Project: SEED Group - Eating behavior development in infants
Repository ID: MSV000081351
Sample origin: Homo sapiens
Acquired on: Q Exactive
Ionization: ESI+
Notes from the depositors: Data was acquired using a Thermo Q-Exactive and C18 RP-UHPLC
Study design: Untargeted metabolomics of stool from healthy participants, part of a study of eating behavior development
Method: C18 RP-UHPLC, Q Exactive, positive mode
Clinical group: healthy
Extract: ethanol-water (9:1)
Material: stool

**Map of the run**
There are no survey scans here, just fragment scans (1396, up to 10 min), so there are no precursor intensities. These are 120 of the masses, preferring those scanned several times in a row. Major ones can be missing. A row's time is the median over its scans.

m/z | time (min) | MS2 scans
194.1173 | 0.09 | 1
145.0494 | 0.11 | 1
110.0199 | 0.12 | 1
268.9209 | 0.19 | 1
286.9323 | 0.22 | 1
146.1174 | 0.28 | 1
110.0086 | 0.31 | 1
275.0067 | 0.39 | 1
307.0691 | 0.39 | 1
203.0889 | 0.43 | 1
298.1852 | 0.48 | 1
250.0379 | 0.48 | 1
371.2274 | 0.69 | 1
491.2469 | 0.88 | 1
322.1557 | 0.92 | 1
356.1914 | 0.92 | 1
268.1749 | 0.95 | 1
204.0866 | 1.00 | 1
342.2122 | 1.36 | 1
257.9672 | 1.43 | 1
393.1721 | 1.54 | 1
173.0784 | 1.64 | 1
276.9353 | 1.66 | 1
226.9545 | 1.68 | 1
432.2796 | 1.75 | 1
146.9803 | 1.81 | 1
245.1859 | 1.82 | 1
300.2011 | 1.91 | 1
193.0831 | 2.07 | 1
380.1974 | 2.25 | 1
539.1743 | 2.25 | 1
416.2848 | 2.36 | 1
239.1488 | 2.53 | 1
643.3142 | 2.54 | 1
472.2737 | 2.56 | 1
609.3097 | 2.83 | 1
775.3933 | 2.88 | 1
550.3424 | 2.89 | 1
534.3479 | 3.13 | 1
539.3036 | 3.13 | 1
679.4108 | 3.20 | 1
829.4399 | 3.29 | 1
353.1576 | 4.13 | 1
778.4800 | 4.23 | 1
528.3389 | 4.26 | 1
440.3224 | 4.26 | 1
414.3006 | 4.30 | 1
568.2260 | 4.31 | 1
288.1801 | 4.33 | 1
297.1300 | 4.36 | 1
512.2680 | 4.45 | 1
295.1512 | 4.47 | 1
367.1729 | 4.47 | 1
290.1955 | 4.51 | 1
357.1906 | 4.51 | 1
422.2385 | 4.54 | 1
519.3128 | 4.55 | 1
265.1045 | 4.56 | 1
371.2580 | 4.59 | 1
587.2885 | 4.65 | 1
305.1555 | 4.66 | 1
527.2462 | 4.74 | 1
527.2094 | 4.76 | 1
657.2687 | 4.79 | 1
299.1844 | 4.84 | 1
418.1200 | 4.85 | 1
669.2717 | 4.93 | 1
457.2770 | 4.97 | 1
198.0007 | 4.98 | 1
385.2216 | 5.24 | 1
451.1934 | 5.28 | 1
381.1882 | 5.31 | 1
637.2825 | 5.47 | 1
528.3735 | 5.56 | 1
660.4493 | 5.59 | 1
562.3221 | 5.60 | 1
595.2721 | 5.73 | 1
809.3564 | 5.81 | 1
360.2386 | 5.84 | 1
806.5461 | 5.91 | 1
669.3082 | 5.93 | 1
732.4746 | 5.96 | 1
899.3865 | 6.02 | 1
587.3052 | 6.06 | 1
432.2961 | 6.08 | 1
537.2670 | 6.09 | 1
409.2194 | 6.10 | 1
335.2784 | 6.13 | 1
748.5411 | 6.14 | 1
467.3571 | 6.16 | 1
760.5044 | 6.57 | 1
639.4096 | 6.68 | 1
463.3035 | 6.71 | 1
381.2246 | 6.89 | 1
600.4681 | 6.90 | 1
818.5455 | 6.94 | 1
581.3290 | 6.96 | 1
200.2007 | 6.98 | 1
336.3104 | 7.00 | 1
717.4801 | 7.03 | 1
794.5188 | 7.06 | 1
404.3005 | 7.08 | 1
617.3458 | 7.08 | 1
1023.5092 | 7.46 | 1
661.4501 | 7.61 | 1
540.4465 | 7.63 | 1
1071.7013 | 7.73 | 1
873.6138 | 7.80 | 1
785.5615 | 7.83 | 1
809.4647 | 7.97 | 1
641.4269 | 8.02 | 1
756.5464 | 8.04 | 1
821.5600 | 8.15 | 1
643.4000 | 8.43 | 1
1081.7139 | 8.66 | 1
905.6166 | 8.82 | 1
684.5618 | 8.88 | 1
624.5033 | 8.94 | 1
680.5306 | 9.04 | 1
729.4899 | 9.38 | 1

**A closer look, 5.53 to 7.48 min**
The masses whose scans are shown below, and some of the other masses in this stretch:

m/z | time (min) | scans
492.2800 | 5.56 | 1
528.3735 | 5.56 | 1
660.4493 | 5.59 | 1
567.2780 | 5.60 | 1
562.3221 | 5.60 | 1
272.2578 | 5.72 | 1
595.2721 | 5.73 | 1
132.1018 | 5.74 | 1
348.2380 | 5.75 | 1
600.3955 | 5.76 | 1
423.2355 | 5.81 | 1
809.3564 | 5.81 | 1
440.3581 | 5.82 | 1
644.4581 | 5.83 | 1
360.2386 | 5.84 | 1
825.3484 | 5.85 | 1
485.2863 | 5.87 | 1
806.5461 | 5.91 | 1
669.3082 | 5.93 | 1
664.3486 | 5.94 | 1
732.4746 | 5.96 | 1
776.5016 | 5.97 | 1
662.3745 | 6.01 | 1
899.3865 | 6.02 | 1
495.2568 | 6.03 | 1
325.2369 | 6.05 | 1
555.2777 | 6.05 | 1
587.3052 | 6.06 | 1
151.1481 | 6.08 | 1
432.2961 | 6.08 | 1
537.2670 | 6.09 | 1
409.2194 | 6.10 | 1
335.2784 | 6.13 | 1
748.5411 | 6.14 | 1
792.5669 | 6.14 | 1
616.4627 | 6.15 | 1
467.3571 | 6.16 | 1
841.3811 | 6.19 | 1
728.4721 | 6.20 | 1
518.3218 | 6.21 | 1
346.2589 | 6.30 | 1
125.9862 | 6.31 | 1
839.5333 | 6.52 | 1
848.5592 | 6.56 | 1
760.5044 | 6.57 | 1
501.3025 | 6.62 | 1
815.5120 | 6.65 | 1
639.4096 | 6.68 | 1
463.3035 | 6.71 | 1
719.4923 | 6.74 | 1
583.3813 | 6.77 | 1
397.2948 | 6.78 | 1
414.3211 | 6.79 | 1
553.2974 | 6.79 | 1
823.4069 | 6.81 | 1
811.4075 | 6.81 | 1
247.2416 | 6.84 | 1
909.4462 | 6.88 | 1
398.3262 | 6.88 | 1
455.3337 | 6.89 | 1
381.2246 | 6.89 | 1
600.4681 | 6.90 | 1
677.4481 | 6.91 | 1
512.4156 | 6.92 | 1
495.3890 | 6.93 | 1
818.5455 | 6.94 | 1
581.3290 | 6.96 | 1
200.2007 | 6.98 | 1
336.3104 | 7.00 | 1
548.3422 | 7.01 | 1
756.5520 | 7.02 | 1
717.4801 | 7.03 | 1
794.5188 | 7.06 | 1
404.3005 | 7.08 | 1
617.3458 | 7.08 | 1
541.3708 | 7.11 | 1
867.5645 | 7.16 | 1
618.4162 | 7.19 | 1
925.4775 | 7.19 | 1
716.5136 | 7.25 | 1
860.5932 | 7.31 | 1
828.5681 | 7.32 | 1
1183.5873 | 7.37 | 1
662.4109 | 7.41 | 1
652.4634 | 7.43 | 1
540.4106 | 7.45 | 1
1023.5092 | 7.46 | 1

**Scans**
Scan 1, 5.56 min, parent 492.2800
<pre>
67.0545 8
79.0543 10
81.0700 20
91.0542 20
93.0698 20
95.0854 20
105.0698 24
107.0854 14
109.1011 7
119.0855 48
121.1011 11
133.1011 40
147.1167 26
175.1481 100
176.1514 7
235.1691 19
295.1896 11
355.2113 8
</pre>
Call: Level 3: related to the [M+NH4]+ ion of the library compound, CC(=CCC(COC1OC(CO)C(O)C(O)C1O)C(C)C(=O)O)CC1CC(C)C(=O)O1, with +C2H4 (+28.0313 Da). Ion C23H42NO10+, neutral C23H38O10. The scaffold is a hypothesis.
Peak assignments:
  m/z 67.0545 C5H7+
  m/z 79.0543 C6H7+
  m/z 81.0700 C6H9+
  m/z 91.0542 C7H7+
  m/z 93.0698 C7H9+
  m/z 95.0854 C7H11+
  m/z 105.0698 C8H9+
  m/z 107.0854 C8H11+
  m/z 109.1011 C8H13+
  m/z 119.0855 C9H11+
  m/z 121.1011 C9H13+
  m/z 147.1167 C11H15+
  m/z 175.1481 C13H19+

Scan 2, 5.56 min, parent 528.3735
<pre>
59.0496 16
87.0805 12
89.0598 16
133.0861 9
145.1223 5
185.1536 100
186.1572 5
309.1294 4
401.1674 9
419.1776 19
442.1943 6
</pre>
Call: Ion C25H54NO10+, likely [M+NH4]+ of C25H50O10; structure open. Confidence 1.00.
Peak assignments:
  m/z 59.0496 C3H7O+
  m/z 87.0805 C5H11O+
  m/z 89.0598 C4H9O2+
  m/z 145.1223 C8H17O2+
  m/z 185.1536 C11H21O2+
Structure candidates for C25H50O10 [M+NH4]+, most likely first:
  CCCCCCCCC(=O)OCCOCCOCCOCCOCCOCCOCCOCCO (0.44)
  none of these (0.56)

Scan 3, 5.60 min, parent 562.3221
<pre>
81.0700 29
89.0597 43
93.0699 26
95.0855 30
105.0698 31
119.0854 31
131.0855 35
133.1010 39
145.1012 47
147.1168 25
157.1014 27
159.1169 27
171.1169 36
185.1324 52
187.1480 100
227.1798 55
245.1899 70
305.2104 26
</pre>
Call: Ion C27H48NO11+, likely [M+NH4]+ of C27H44O11; structure open. Confidence 0.94.
Peak assignments:
  m/z 81.0700 C6H9+
  m/z 89.0597 C4H9O2+
  m/z 93.0699 C7H9+
  m/z 95.0855 C7H11+
  m/z 105.0698 C8H9+
  m/z 119.0854 C9H11+
  m/z 131.0855 C10H11+
  m/z 145.1012 C11H13+
  m/z 147.1168 C11H15+
  m/z 157.1014 C12H13+
  m/z 159.1169 C12H15+
  m/z 171.1169 C13H15+
  m/z 185.1324 C14H17+
  m/z 187.1480 C14H19+
  m/z 227.1798 C17H23+
  m/z 245.1899 C17H25O+
  m/z 305.2104 C19H29O3+

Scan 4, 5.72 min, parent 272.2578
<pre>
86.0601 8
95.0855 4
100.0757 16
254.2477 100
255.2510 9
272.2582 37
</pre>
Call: Ion C16H34NO2+, likely [M+H]+ of C16H33NO2; structure open. Confidence 0.80.
Peak assignments:
  m/z 86.0601 C4H8NO+
  m/z 95.0855 C7H11+
  m/z 100.0757 C5H10NO+
  m/z 254.2477 C16H32NO+ loss of H2O
  m/z 272.2582 C16H34NO2+ precursor
Structure candidates for C16H33NO2 [M+H]+, most likely first:
  CCCCCCCCCCCCN1CCOC(O)C1 (in silico) (0.11)
  none of these (0.89)

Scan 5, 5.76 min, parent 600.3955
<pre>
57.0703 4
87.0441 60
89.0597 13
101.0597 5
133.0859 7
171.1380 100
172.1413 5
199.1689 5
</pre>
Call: Ion C28H58NO12+, likely [M+NH4]+ of C28H54O12; structure open. Confidence 0.93. Likely class: Fatty Acyls.
Peak assignments:
  m/z 57.0703 C4H9+
  m/z 87.0441 C4H7O2+
  m/z 89.0597 C4H9O2+
  m/z 101.0597 C5H9O2+
  m/z 171.1380 C10H19O2+
  m/z 199.1689 C12H23O2+
Structure candidates for C28H54O12 [M+NH4]+, most likely first:
  CCCCCCCC(=O)OCCOCCOCCOCCOCCOCCOCCOCCOCCOC(C)=O (0.10)
  CCCCCCCC(=O)OCCOCCOCCOCCOCCOCCOCCOCCOCCC(=O)OC (0.09)
  CCCCC(CC)C(=O)OCCOCCOCCOCCOCCOCCOCCOCCOCCOC(C)=O (0.05)
  none of these (0.76)

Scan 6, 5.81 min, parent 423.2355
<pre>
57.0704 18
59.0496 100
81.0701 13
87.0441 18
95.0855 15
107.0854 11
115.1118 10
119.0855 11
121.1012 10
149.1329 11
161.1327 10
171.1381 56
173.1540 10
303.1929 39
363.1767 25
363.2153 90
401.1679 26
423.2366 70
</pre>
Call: Ion C21H36NaO7+, likely [M+Na]+ of C21H36O7; structure open. Confidence 0.92.
Peak assignments:
  m/z 57.0704 C4H9+
  m/z 59.0496 C3H7O+
  m/z 81.0701 C6H9+
  m/z 87.0441 C4H7O2+
  m/z 95.0855 C7H11+
  m/z 107.0854 C8H11+
  m/z 115.1118 C7H15O+
  m/z 119.0855 C9H11+
  m/z 121.1012 C9H13+
  m/z 149.1329 C11H17+
  m/z 161.1327 C12H17+
  m/z 171.1381 C10H19O2+
  m/z 173.1540 C10H21O2+
  m/z 303.1929 C17H28NaO3+
  m/z 363.1767 C18H28NaO6+ loss of C3H8O
  m/z 363.2153 C19H32NaO5+ loss of C2H4O2
  m/z 423.2366 C21H36NaO7+ precursor

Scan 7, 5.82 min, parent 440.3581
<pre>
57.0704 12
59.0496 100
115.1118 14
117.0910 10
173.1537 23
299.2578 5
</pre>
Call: Ion C22H50NO7+, likely [M+NH4]+ of C22H46O7; structure open. Confidence 0.96. Likely class: Organooxygen compounds.
Peak assignments:
  m/z 57.0704 C4H9+
  m/z 59.0496 C3H7O+
  m/z 115.1118 C7H15O+
  m/z 117.0910 C6H13O2+
  m/z 173.1537 C10H21O2+
Structure candidates for C22H46O7 [M+NH4]+, most likely first:
  CCCCOCC(C)OCC(C)OCC(C)OCC(C)OCC(C)OCC(C)O (0.09)
  CCCCOC(C)COC(C)COC(C)COC(C)COC(C)COC(C)CO (0.07)
  none of these (0.84)

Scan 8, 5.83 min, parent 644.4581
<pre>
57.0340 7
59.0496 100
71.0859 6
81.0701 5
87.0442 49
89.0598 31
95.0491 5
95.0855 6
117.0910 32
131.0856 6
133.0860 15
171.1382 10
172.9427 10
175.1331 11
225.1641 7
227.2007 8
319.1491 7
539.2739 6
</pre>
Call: Ion C31H66NO12+, likely [M+NH4]+ of C31H62O12; structure open. Confidence 0.92.
Peak assignments:
  m/z 57.0340 C3H5O+
  m/z 59.0496 C3H7O+
  m/z 71.0859 C5H11+
  m/z 81.0701 C6H9+
  m/z 87.0442 C4H7O2+
  m/z 89.0598 C4H9O2+
  m/z 95.0491 C6H7O+
  m/z 95.0855 C7H11+
  m/z 117.0910 C6H13O2+
  m/z 131.0856 C10H11+
  m/z 171.1382 C10H19O2+
  m/z 175.1331 C9H19O3+
  m/z 225.1641 C17H21+
  m/z 227.2007 C14H27O2+

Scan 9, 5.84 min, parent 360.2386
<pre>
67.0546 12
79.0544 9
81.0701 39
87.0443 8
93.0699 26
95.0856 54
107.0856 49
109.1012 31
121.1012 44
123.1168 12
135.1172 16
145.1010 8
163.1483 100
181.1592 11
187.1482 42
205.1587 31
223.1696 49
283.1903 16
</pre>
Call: Ion C18H34NO6+, likely [M+NH4]+ of C18H30O6; structure open. Confidence 0.99.
Peak assignments:
  m/z 67.0546 C5H7+
  m/z 79.0544 C6H7+
  m/z 81.0701 C6H9+
  m/z 87.0443 C4H7O2+
  m/z 93.0699 C7H9+
  m/z 95.0856 C7H11+
  m/z 107.0856 C8H11+
  m/z 109.1012 C8H13+
  m/z 121.1012 C9H13+
  m/z 123.1168 C9H15+
  m/z 135.1172 C10H15+
  m/z 145.1010 C11H13+
  m/z 163.1483 C12H19+
  m/z 181.1592 C12H21O+
  m/z 187.1482 C14H19+
  m/z 223.1696 C14H23O2+
  m/z 283.1903 C16H27O4+ loss of C2H7NO2

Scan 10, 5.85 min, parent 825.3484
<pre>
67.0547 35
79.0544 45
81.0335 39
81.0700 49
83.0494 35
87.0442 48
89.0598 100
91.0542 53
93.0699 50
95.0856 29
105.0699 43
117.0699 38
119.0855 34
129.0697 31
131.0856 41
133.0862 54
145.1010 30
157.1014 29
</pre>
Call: Small ions: 157.1014 C12H13+, 145.1010 C11H13+, 131.0856 C10H11+, 129.0697 C10H9+, 119.0855 C9H11+, 117.0699 C9H9+, 105.0699 C8H9+, 95.0856 C7H11+, 93.0699 C7H9+, 91.0542 C7H7+, 89.0598 C4H9O2+, 87.0442 C4H7O2+, 83.0494 C5H7O+, 81.0700 C6H9+, 81.0335 C5H5O+, 79.0544 C6H7+, 67.0547 C5H7+.

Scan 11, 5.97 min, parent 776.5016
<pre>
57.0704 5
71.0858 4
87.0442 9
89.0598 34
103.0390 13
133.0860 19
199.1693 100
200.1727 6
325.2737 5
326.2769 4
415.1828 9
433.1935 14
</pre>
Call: Ion C36H74NO16+, likely [M+NH4]+ of C36H70O16; structure open. Confidence 0.95. Likely class: Carboxylic acids and derivatives.
Peak assignments:
  m/z 57.0704 C4H9+
  m/z 71.0858 C5H11+
  m/z 87.0442 C4H7O2+
  m/z 89.0598 C4H9O2+
  m/z 103.0390 C4H7O3+
  m/z 199.1693 C12H23O2+
  m/z 325.2737 C20H37O3+
Structure candidates for C36H70O16 [M+NH4]+, most likely first:
  CCCCCCCCCC(=O)OCCOCCOCCOCCOCCOCCOCCOCCOCCOCCOCCOCCOCC(=O)O (0.45)
  CCCCCCCCCC(=O)OCCOC(=O)COCCOCCOCCOCCOCCOCCOCCOCCOCCOCCOCCO (in silico) (0.05)
  none of these (0.50)

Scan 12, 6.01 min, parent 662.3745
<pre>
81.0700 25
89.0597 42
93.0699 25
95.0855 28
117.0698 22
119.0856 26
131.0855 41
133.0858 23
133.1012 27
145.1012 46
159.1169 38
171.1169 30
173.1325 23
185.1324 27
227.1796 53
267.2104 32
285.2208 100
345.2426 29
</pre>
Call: Ion C32H56NO13+, likely [M+NH4]+ of C32H52O13; structure open. Confidence 0.91.
Peak assignments:
  m/z 81.0700 C6H9+
  m/z 89.0597 C4H9O2+
  m/z 93.0699 C7H9+
  m/z 95.0855 C7H11+
  m/z 117.0698 C9H9+
  m/z 119.0856 C9H11+
  m/z 131.0855 C10H11+
  m/z 145.1012 C11H13+
  m/z 159.1169 C12H15+
  m/z 171.1169 C13H15+
  m/z 173.1325 C13H17+
  m/z 185.1324 C14H17+
  m/z 227.1796 C17H23+
  m/z 267.2104 C20H27+
  m/z 285.2208 C20H29O+
  m/z 345.2426 C22H33O3+

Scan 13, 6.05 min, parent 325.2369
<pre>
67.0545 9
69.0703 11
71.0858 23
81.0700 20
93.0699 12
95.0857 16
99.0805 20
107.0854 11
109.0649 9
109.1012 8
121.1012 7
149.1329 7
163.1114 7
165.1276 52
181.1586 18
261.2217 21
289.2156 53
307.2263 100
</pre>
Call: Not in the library, but it fragments like FA 18:2;O offset by +27.9949 = +CO. Ion C19H33O4+, neutral C19H32O4. The scaffold is a hypothesis.
Peak assignments:
  m/z 67.0545 C5H7+
  m/z 69.0703 C5H9+
  m/z 71.0858 C5H11+
  m/z 81.0700 C6H9+
  m/z 93.0699 C7H9+
  m/z 95.0857 C7H11+
  m/z 99.0805 C6H11O+
  m/z 107.0854 C8H11+
  m/z 109.0649 C7H9O+
  m/z 109.1012 C8H13+
  m/z 121.1012 C9H13+
  m/z 149.1329 C11H17+
  m/z 163.1114 C11H15O+
  m/z 165.1276 C11H17O+
  m/z 181.1586 C12H21O+
  m/z 261.2217 C18H29O+ loss of CH2O2 + H2O
  m/z 289.2156 C19H29O2+ loss of 2 H2O
  m/z 307.2263 C19H31O3+ loss of H2O

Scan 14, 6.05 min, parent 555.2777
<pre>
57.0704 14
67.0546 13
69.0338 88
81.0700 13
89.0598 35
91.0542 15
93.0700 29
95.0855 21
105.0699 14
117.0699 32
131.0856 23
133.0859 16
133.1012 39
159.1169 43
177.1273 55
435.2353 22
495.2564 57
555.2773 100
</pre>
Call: The ion is C26H44NaO11+. Another ion of the same compound would help confirm this. Confidence 0.91.
Peak assignments:
  m/z 57.0704 C4H9+
  m/z 67.0546 C5H7+
  m/z 69.0338 C4H5O+
  m/z 81.0700 C6H9+
  m/z 89.0598 C4H9O2+
  m/z 91.0542 C7H7+
  m/z 93.0700 C7H9+
  m/z 95.0855 C7H11+
  m/z 105.0699 C8H9+
  m/z 117.0699 C9H9+
  m/z 131.0856 C10H11+
  m/z 159.1169 C12H15+
  m/z 177.1273 C12H17O+
  m/z 435.2353 C22H36NaO7+
  m/z 495.2564 C24H40NaO9+ loss of C2H4O2
  m/z 555.2773 C26H44NaO11+ precursor

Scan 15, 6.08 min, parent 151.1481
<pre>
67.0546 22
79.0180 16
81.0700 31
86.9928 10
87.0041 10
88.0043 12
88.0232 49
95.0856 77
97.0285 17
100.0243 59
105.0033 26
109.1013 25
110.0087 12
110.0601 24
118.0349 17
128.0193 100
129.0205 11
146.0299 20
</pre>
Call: The ion is C11H19+. Some main peaks are unassigned, so the spectrum may be mixed.

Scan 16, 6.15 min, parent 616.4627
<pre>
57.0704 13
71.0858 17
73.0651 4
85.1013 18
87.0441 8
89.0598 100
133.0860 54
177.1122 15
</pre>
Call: Ion C30H66NO11+, likely [M+NH4]+ of C30H62O11; structure open. Confidence 0.99. Likely class: Organooxygen compounds.
Peak assignments:
  m/z 57.0704 C4H9+
  m/z 71.0858 C5H11+
  m/z 73.0651 C4H9O+
  m/z 85.1013 C6H13+
  m/z 87.0441 C4H7O2+
  m/z 89.0598 C4H9O2+
Structure candidates for C30H62O11 [M+NH4]+, most likely first:
  CCCCCCCCCCOCCOCCOCCOCCOCCOCCOCCOCCOCCOCCO (0.46)
  none of these (0.54)

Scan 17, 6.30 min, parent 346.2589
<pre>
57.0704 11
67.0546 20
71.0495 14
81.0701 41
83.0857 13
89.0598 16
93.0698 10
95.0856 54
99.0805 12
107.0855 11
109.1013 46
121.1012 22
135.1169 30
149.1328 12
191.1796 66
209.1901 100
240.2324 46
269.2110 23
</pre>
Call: The ion is C18H36NO5+. Confidence 0.96.
Peak assignments:
  m/z 57.0704 C4H9+
  m/z 67.0546 C5H7+
  m/z 71.0495 C4H7O+
  m/z 81.0701 C6H9+
  m/z 83.0857 C6H11+
  m/z 93.0698 C7H9+
  m/z 95.0856 C7H11+
  m/z 99.0805 C6H11O+
  m/z 107.0855 C8H11+
  m/z 109.1013 C8H13+
  m/z 121.1012 C9H13+
  m/z 135.1169 C10H15+
  m/z 149.1328 C11H17+
  m/z 209.1901 C14H25O+
  m/z 240.2324 C15H30NO+
  m/z 269.2110 C16H29O3+ loss of C2H7NO2

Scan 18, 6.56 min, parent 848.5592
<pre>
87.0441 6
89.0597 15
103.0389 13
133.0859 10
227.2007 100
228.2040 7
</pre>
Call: Ion C40H82NO17+, likely [M+NH4]+ of C40H78O17; structure open. Confidence 0.94. Likely class: Carboxylic acids and derivatives.
Peak assignments:
  m/z 87.0441 C4H7O2+
  m/z 89.0597 C4H9O2+
  m/z 103.0389 C4H7O3+
  m/z 227.2007 C14H27O2+
Structure candidates for C40H78O17 [M+NH4]+, most likely first:
  CCCCCCCCCCCC(=O)OCCOCCOCCOCCOCCOCCOCCOCCOCCOCCOCCOCCOCCOCC(=O)O (in silico) (0.19)
  none of these (0.81)

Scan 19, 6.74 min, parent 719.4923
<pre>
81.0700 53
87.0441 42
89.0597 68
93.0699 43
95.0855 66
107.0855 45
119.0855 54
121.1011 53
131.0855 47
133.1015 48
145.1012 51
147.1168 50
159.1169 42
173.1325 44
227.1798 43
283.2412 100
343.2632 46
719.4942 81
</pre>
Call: Ion formula probably C36H72NaO12+. Another ion of the same compound would help confirm this. Confidence 0.73.
Peak assignments:
  m/z 81.0700 C6H9+
  m/z 87.0441 C4H7O2+
  m/z 89.0597 C4H9O2+
  m/z 93.0699 C7H9+
  m/z 95.0855 C7H11+
  m/z 107.0855 C8H11+
  m/z 119.0855 C9H11+
  m/z 121.1011 C9H13+
  m/z 131.0855 C10H11+
  m/z 145.1012 C11H13+
  m/z 147.1168 C11H15+
  m/z 159.1169 C12H15+
  m/z 173.1325 C13H17+
  m/z 227.1798 C17H23+
  m/z 283.2412 C21H31+
  m/z 343.2632 C23H35O2+
  m/z 719.4942 C36H72NaO12+ precursor

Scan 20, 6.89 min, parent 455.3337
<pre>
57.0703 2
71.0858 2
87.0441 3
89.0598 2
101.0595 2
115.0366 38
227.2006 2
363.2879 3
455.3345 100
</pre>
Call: Ion C24H48NaO6+, likely [M+Na]+ of C24H48O6; structure open. Confidence 0.95.
Peak assignments:
  m/z 57.0703 C4H9+
  m/z 71.0858 C5H11+
  m/z 87.0441 C4H7O2+
  m/z 101.0595 C5H9O2+
  m/z 115.0366 C3H8NaO3+
  m/z 227.2006 C14H27O2+
  m/z 455.3345 C24H48NaO6+ precursor

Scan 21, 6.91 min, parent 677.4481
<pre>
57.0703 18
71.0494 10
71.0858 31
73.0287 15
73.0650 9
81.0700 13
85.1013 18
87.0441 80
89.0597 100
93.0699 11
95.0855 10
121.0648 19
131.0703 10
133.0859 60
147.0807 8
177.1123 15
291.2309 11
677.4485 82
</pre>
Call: Formula candidates: C35H65O12+ 0.25; C36H61N4O8+ 0.11. Small ions: 131.0703 C6H11O3+, 121.0648 C8H9O+, 95.0855 C7H11+, 93.0699 C7H9+, 89.0597 C4H9O2+, 87.0441 C4H7O2+, 85.1013 C6H13+, 81.0700 C6H9+, 73.0650 C4H9O+, 73.0287 C3H5O2+, 71.0858 C5H11+, 71.0494 C4H7O+, 57.0703 C4H9+.

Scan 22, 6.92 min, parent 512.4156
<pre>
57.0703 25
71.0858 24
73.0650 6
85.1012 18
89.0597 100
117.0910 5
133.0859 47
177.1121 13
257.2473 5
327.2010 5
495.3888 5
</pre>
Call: Tentatively Dodecylheptaglycol, CCCCCCCCCCCCOCCOCCOCCOCCOCCOCCOCCO or a related isomer (C26H54O8, [M+NH4]+). Confidence 0.54.
Peak assignments:
  m/z 57.0703 C4H9+
  m/z 71.0858 C5H11+
  m/z 73.0650 C4H9O+
  m/z 85.1012 C6H13+
  m/z 89.0597 C4H9O2+
  m/z 117.0910 C6H13O2+
  m/z 257.2473 C16H33O2+
  m/z 327.2010 C14H31O8+
  m/z 495.3888 C26H55O8+ loss of NH3

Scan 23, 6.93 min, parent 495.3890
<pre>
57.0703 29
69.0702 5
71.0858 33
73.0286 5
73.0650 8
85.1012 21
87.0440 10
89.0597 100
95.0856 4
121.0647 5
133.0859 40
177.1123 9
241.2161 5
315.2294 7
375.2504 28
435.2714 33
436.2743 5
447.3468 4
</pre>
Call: Comes out with scan 22, and together they fit one molecule, C26H54O8, as [M+NH4]+ there and [M+H]+ here. That would make the ion C26H55O8+.
Peak assignments:
  m/z 57.0703 C4H9+
  m/z 69.0702 C5H9+
  m/z 71.0858 C5H11+
  m/z 73.0286 C3H5O2+
  m/z 73.0650 C4H9O+
  m/z 85.1012 C6H13+
  m/z 87.0440 C4H7O2+
  m/z 89.0597 C4H9O2+
  m/z 95.0856 C7H11+
  m/z 121.0647 C8H9O+
  m/z 241.2161 C15H29O2+
Structure candidates for C26H54O8 [M+H]+, most likely first:
  Dodecylheptaglycol, CCCCCCCCCCCCOCCOCCOCCOCCOCCOCCOCCO (0.50)
  none of these (0.50)

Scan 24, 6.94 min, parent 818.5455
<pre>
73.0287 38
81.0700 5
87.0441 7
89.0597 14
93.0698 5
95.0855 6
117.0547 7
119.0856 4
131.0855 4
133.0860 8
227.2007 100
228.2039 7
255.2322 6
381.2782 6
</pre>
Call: Tentatively CCCCCCCCCCCC(=O)OCCOCCOCCOCCOCCOCCOCCOCCOCCOCCOCCOCCOCCC(=O)O or a related isomer (C39H76O16, [M+NH4]+). Confidence 0.51.
Peak assignments:
  m/z 73.0287 C3H5O2+
  m/z 81.0700 C6H9+
  m/z 87.0441 C4H7O2+
  m/z 89.0597 C4H9O2+
  m/z 93.0698 C7H9+
  m/z 95.0855 C7H11+
  m/z 117.0547 C5H9O3+
  m/z 119.0856 C9H11+
  m/z 131.0855 C10H11+
  m/z 227.2007 C14H27O2+
  m/z 255.2322 C16H31O2+
  m/z 381.2782 C26H37O2+
Structure candidates for C39H76O16 [M+NH4]+, most likely first:
  CCCCCCCCCCCC(=O)OCCOCCOCCOCCOCCOCCOCCOCCOCCOCCOCCOCCOCCC(=O)O (0.20)
  CCCCCCCCCCCC(=O)OCCOCCOCCOCCOCCOCCOCCOCCOCCOCCOCCOCCOCC(=O)OC (0.19)
  none of these (0.61)

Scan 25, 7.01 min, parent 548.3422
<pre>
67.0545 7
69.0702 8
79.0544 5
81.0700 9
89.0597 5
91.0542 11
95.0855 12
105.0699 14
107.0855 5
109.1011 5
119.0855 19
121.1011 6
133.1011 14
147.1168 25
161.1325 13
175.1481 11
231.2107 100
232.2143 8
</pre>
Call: Ion formula probably C27H50NO10+. Confidence 0.56.
Peak assignments:
  m/z 67.0545 C5H7+
  m/z 69.0702 C5H9+
  m/z 79.0544 C6H7+
  m/z 81.0700 C6H9+
  m/z 89.0597 C4H9O2+
  m/z 91.0542 C7H7+
  m/z 95.0855 C7H11+
  m/z 105.0699 C8H9+
  m/z 107.0855 C8H11+
  m/z 109.1011 C8H13+
  m/z 119.0855 C9H11+
  m/z 121.1011 C9H13+
  m/z 147.1168 C11H15+
  m/z 161.1325 C12H17+
  m/z 175.1481 C13H19+
  m/z 231.2107 C17H27+

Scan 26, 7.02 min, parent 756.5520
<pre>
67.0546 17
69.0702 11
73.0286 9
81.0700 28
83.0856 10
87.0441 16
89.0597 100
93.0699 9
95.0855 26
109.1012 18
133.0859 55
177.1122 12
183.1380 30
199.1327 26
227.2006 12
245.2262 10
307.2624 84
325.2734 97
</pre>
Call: Small ions: 109.1012 C8H13+, 95.0855 C7H11+, 93.0699 C7H9+, 89.0597 C4H9O2+, 87.0441 C4H7O2+, 83.0856 C6H11+, 81.0700 C6H9+, 73.0286 C3H5O2+, 69.0702 C5H9+, 67.0546 C5H7+.

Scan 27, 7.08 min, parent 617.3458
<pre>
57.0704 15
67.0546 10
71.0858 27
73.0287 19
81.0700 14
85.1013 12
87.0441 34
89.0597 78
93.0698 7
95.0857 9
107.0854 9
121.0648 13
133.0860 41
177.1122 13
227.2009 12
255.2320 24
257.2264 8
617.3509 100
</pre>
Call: Small ions: 121.0648 C8H9O+, 107.0854 C8H11+, 95.0857 C7H11+, 93.0698 C7H9+, 89.0597 C4H9O2+, 87.0441 C4H7O2+, 85.1013 C6H13+, 81.0700 C6H9+, 73.0287 C3H5O2+, 71.0858 C5H11+, 67.0546 C5H7+, 57.0704 C4H9+.

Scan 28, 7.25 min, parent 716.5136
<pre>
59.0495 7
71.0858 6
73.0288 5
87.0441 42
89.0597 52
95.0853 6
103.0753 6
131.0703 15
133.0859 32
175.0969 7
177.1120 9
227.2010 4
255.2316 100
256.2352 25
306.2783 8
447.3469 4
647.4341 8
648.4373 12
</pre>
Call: Ion C35H74NO13+, likely [M+NH4]+ of C35H70O13; structure open. Confidence 0.98.
Peak assignments:
  m/z 59.0495 C3H7O+
  m/z 71.0858 C5H11+
  m/z 73.0288 C3H5O2+
  m/z 87.0441 C4H7O2+
  m/z 89.0597 C4H9O2+
  m/z 95.0853 C7H11+
  m/z 103.0753 C5H11O2+
  m/z 131.0703 C6H11O3+
  m/z 175.0969 C8H15O4+
  m/z 227.2010 C14H27O2+
  m/z 255.2316 C16H31O2+
  m/z 306.2783 C20H36NO+

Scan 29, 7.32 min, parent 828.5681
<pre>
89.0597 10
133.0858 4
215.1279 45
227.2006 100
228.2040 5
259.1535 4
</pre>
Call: Ion C41H82NO15+, likely [M+NH4]+ of C41H78O15; structure open. Confidence 0.93.
Peak assignments:
  m/z 89.0597 C4H9O2+
  m/z 215.1279 C11H19O4+
  m/z 227.2006 C14H27O2+
  m/z 259.1535 C13H23O5+
Structure candidates for C41H78O15 [M+NH4]+, most likely first:
  CCCCCCCCCCCC(=O)OCCOCCOCCOCCOCCOCCOCCOCCOCCOCCOC(=O)CCCCCCCC(=O)O (in silico) (0.15)
  none of these (0.85)

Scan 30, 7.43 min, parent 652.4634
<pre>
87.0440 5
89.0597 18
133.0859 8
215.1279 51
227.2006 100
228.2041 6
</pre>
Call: Ion C33H66NO11+, likely [M+NH4]+ of C33H62O11; structure open. Confidence 0.92.
Peak assignments:
  m/z 87.0440 C4H7O2+
  m/z 89.0597 C4H9O2+
  m/z 215.1279 C11H19O4+
  m/z 227.2006 C14H27O2+
Structure candidates for C33H62O11 [M+NH4]+, most likely first:
  CCCCCCCCCCCC(=O)OCCOCCOCCOCCOCCOCCOC(=O)CCCCCCCC(=O)O (in silico) (0.14)
  none of these (0.86)

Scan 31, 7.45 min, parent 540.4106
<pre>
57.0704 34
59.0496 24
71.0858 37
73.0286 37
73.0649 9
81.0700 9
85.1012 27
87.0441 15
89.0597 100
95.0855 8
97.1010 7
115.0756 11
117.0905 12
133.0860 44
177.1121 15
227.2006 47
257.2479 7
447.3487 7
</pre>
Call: Ion C27H58NO9+, likely [M+NH4]+ of C27H54O9; structure open. Confidence 0.92.
Peak assignments:
  m/z 57.0704 C4H9+
  m/z 59.0496 C3H7O+
  m/z 71.0858 C5H11+
  m/z 73.0286 C3H5O2+
  m/z 73.0649 C4H9O+
  m/z 81.0700 C6H9+
  m/z 85.1012 C6H13+
  m/z 87.0441 C4H7O2+
  m/z 89.0597 C4H9O2+
  m/z 95.0855 C7H11+
  m/z 97.1010 C7H13+
  m/z 115.0756 C6H11O2+
  m/z 117.0905 C6H13O2+
  m/z 227.2006 C14H27O2+
  m/z 257.2479 C16H33O2+
Structure candidates for C27H54O9 [M+NH4]+, most likely first:
  CCCCCCCCCCCCOCCOCCOCCOCCOCCOCCOCCOC=O (in silico) (0.18)
  none of these (0.82)

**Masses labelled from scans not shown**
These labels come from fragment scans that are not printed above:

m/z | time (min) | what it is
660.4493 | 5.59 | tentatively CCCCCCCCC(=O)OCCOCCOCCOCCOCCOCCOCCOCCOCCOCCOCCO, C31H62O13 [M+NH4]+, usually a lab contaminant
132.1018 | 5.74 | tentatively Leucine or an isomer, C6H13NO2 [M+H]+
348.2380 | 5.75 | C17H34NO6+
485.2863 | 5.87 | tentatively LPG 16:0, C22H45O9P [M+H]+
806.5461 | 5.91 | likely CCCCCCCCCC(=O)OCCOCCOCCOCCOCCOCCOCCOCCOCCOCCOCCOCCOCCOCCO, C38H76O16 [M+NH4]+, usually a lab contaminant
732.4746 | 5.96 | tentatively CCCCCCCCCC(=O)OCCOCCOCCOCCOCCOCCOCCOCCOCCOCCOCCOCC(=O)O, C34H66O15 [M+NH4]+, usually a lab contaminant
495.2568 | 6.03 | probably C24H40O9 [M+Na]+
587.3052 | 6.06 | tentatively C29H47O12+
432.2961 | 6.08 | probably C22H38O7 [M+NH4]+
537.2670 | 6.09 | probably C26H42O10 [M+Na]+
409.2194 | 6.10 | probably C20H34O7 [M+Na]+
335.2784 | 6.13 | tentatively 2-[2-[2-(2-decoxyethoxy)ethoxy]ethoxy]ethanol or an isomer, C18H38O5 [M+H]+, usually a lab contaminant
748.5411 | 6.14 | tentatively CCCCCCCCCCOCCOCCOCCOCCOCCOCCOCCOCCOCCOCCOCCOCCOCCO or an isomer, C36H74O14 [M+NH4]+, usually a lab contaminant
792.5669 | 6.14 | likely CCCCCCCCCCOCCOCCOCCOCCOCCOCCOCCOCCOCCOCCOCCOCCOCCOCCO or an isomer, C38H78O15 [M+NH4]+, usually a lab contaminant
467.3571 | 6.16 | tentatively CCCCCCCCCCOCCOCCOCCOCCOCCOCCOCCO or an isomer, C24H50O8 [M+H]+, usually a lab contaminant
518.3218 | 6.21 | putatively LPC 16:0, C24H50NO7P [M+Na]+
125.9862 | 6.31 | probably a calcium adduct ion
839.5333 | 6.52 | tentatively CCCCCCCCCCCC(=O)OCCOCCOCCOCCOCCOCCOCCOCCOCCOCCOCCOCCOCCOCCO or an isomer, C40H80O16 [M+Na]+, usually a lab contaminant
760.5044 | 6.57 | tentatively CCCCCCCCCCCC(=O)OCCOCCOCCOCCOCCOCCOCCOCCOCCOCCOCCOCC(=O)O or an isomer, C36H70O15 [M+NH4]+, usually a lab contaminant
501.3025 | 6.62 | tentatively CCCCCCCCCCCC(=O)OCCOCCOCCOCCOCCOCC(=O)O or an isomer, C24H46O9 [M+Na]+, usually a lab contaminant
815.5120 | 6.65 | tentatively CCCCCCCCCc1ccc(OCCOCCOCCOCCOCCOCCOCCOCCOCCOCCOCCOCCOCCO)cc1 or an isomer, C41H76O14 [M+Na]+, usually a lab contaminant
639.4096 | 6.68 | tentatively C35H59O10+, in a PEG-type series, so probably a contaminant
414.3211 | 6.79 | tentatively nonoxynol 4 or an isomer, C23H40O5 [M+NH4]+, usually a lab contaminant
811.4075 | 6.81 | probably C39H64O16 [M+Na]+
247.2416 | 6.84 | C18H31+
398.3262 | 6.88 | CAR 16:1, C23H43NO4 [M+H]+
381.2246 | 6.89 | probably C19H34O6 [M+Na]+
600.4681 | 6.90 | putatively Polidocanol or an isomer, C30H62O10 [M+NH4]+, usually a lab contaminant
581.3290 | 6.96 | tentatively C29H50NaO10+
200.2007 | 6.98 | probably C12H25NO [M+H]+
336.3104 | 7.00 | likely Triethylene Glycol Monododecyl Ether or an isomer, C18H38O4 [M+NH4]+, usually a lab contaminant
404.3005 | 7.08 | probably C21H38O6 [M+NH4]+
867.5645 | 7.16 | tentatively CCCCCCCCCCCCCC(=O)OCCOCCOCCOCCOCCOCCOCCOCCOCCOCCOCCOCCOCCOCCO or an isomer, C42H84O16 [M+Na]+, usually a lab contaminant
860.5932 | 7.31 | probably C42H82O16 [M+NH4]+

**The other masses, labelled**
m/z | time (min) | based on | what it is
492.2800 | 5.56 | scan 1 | probably C23H38O10 [M+NH4]+
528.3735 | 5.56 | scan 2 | probably C25H50O10 [M+NH4]+
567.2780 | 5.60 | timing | probably [M+Na]+ of the molecule that gives 562.3221 (C27H44O11)
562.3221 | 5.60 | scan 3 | probably C27H44O11 [M+NH4]+
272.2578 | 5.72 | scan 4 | probably C16H33NO2 [M+H]+
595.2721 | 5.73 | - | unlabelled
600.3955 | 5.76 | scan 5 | probably C28H54O12 [M+NH4]+
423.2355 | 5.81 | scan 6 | probably C21H36O7 [M+Na]+
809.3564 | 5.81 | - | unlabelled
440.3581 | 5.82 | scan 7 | probably C22H46O7 [M+NH4]+, in a PEG-type series, so probably a contaminant
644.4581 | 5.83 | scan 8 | probably C31H62O12 [M+NH4]+
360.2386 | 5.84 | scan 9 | probably C18H30O6 [M+NH4]+
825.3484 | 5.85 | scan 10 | unlabelled
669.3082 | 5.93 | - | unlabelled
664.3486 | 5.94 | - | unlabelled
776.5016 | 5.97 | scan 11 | probably C36H70O16 [M+NH4]+
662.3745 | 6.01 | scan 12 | probably C32H52O13 [M+NH4]+
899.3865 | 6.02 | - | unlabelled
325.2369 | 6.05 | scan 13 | C19H33O4+
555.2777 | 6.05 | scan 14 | probably C26H44NaO11+
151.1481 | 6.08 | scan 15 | probably C11H19+ (the spectrum may be mixed)
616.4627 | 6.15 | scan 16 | probably C30H62O11 [M+NH4]+, in a PEG-type series, so probably a contaminant
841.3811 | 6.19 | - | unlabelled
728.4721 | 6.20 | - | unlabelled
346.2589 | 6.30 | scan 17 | C18H36NO5+
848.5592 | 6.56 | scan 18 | probably C40H78O17 [M+NH4]+
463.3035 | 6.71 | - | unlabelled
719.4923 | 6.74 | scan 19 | tentatively C36H72NaO12+
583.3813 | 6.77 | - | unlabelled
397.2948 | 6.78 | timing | probably [M+H]+ of the molecule that gives 414.3211 (tentatively nonoxynol 4 or an isomer), usually a lab contaminant
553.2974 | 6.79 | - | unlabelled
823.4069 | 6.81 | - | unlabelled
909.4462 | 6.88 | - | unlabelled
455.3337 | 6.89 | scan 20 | probably C24H48O6 [M+Na]+
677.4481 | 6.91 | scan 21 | unlabelled
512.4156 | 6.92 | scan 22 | tentatively Dodecylheptaglycol or an isomer, C26H54O8 [M+NH4]+, usually a lab contaminant
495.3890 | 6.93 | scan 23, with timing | probably [M+H]+ of the molecule that gives 512.4156 (tentatively Dodecylheptaglycol or an isomer), usually a lab contaminant
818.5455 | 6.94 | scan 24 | tentatively CCCCCCCCCCCC(=O)OCCOCCOCCOCCOCCOCCOCCOCCOCCOCCOCCOCCOCCC(=O)O or an isomer, C39H76O16 [M+NH4]+, usually a lab contaminant
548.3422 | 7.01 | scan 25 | tentatively C27H50NO10+
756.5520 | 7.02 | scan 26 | unlabelled
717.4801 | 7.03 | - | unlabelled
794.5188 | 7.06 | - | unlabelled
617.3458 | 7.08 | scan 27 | unlabelled
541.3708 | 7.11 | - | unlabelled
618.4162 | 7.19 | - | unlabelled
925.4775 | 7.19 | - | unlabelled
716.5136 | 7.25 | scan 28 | probably C35H70O13 [M+NH4]+
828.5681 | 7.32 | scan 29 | probably C41H78O15 [M+NH4]+
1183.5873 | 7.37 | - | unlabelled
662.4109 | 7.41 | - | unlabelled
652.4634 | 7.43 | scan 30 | probably C33H62O11 [M+NH4]+
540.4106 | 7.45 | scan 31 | probably C27H54O9 [M+NH4]+
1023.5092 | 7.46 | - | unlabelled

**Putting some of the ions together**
- At 5.60 min, 2 masses probably come from one molecule, C27H44O11: 562.3221 [M+NH4]+ and 567.2780 [M+Na]+.
- At 6.79 min, 2 masses probably come from one molecule, tentatively nonoxynol 4 or an isomer (C23H40O5), usually a lab contaminant: 414.3211 [M+NH4]+ and 397.2948 [M+H]+.
- At 6.92 min, 2 masses probably come from one molecule, tentatively Dodecylheptaglycol or an isomer (C26H54O8), usually a lab contaminant: 512.4156 [M+NH4]+ and 495.3890 [M+H]+.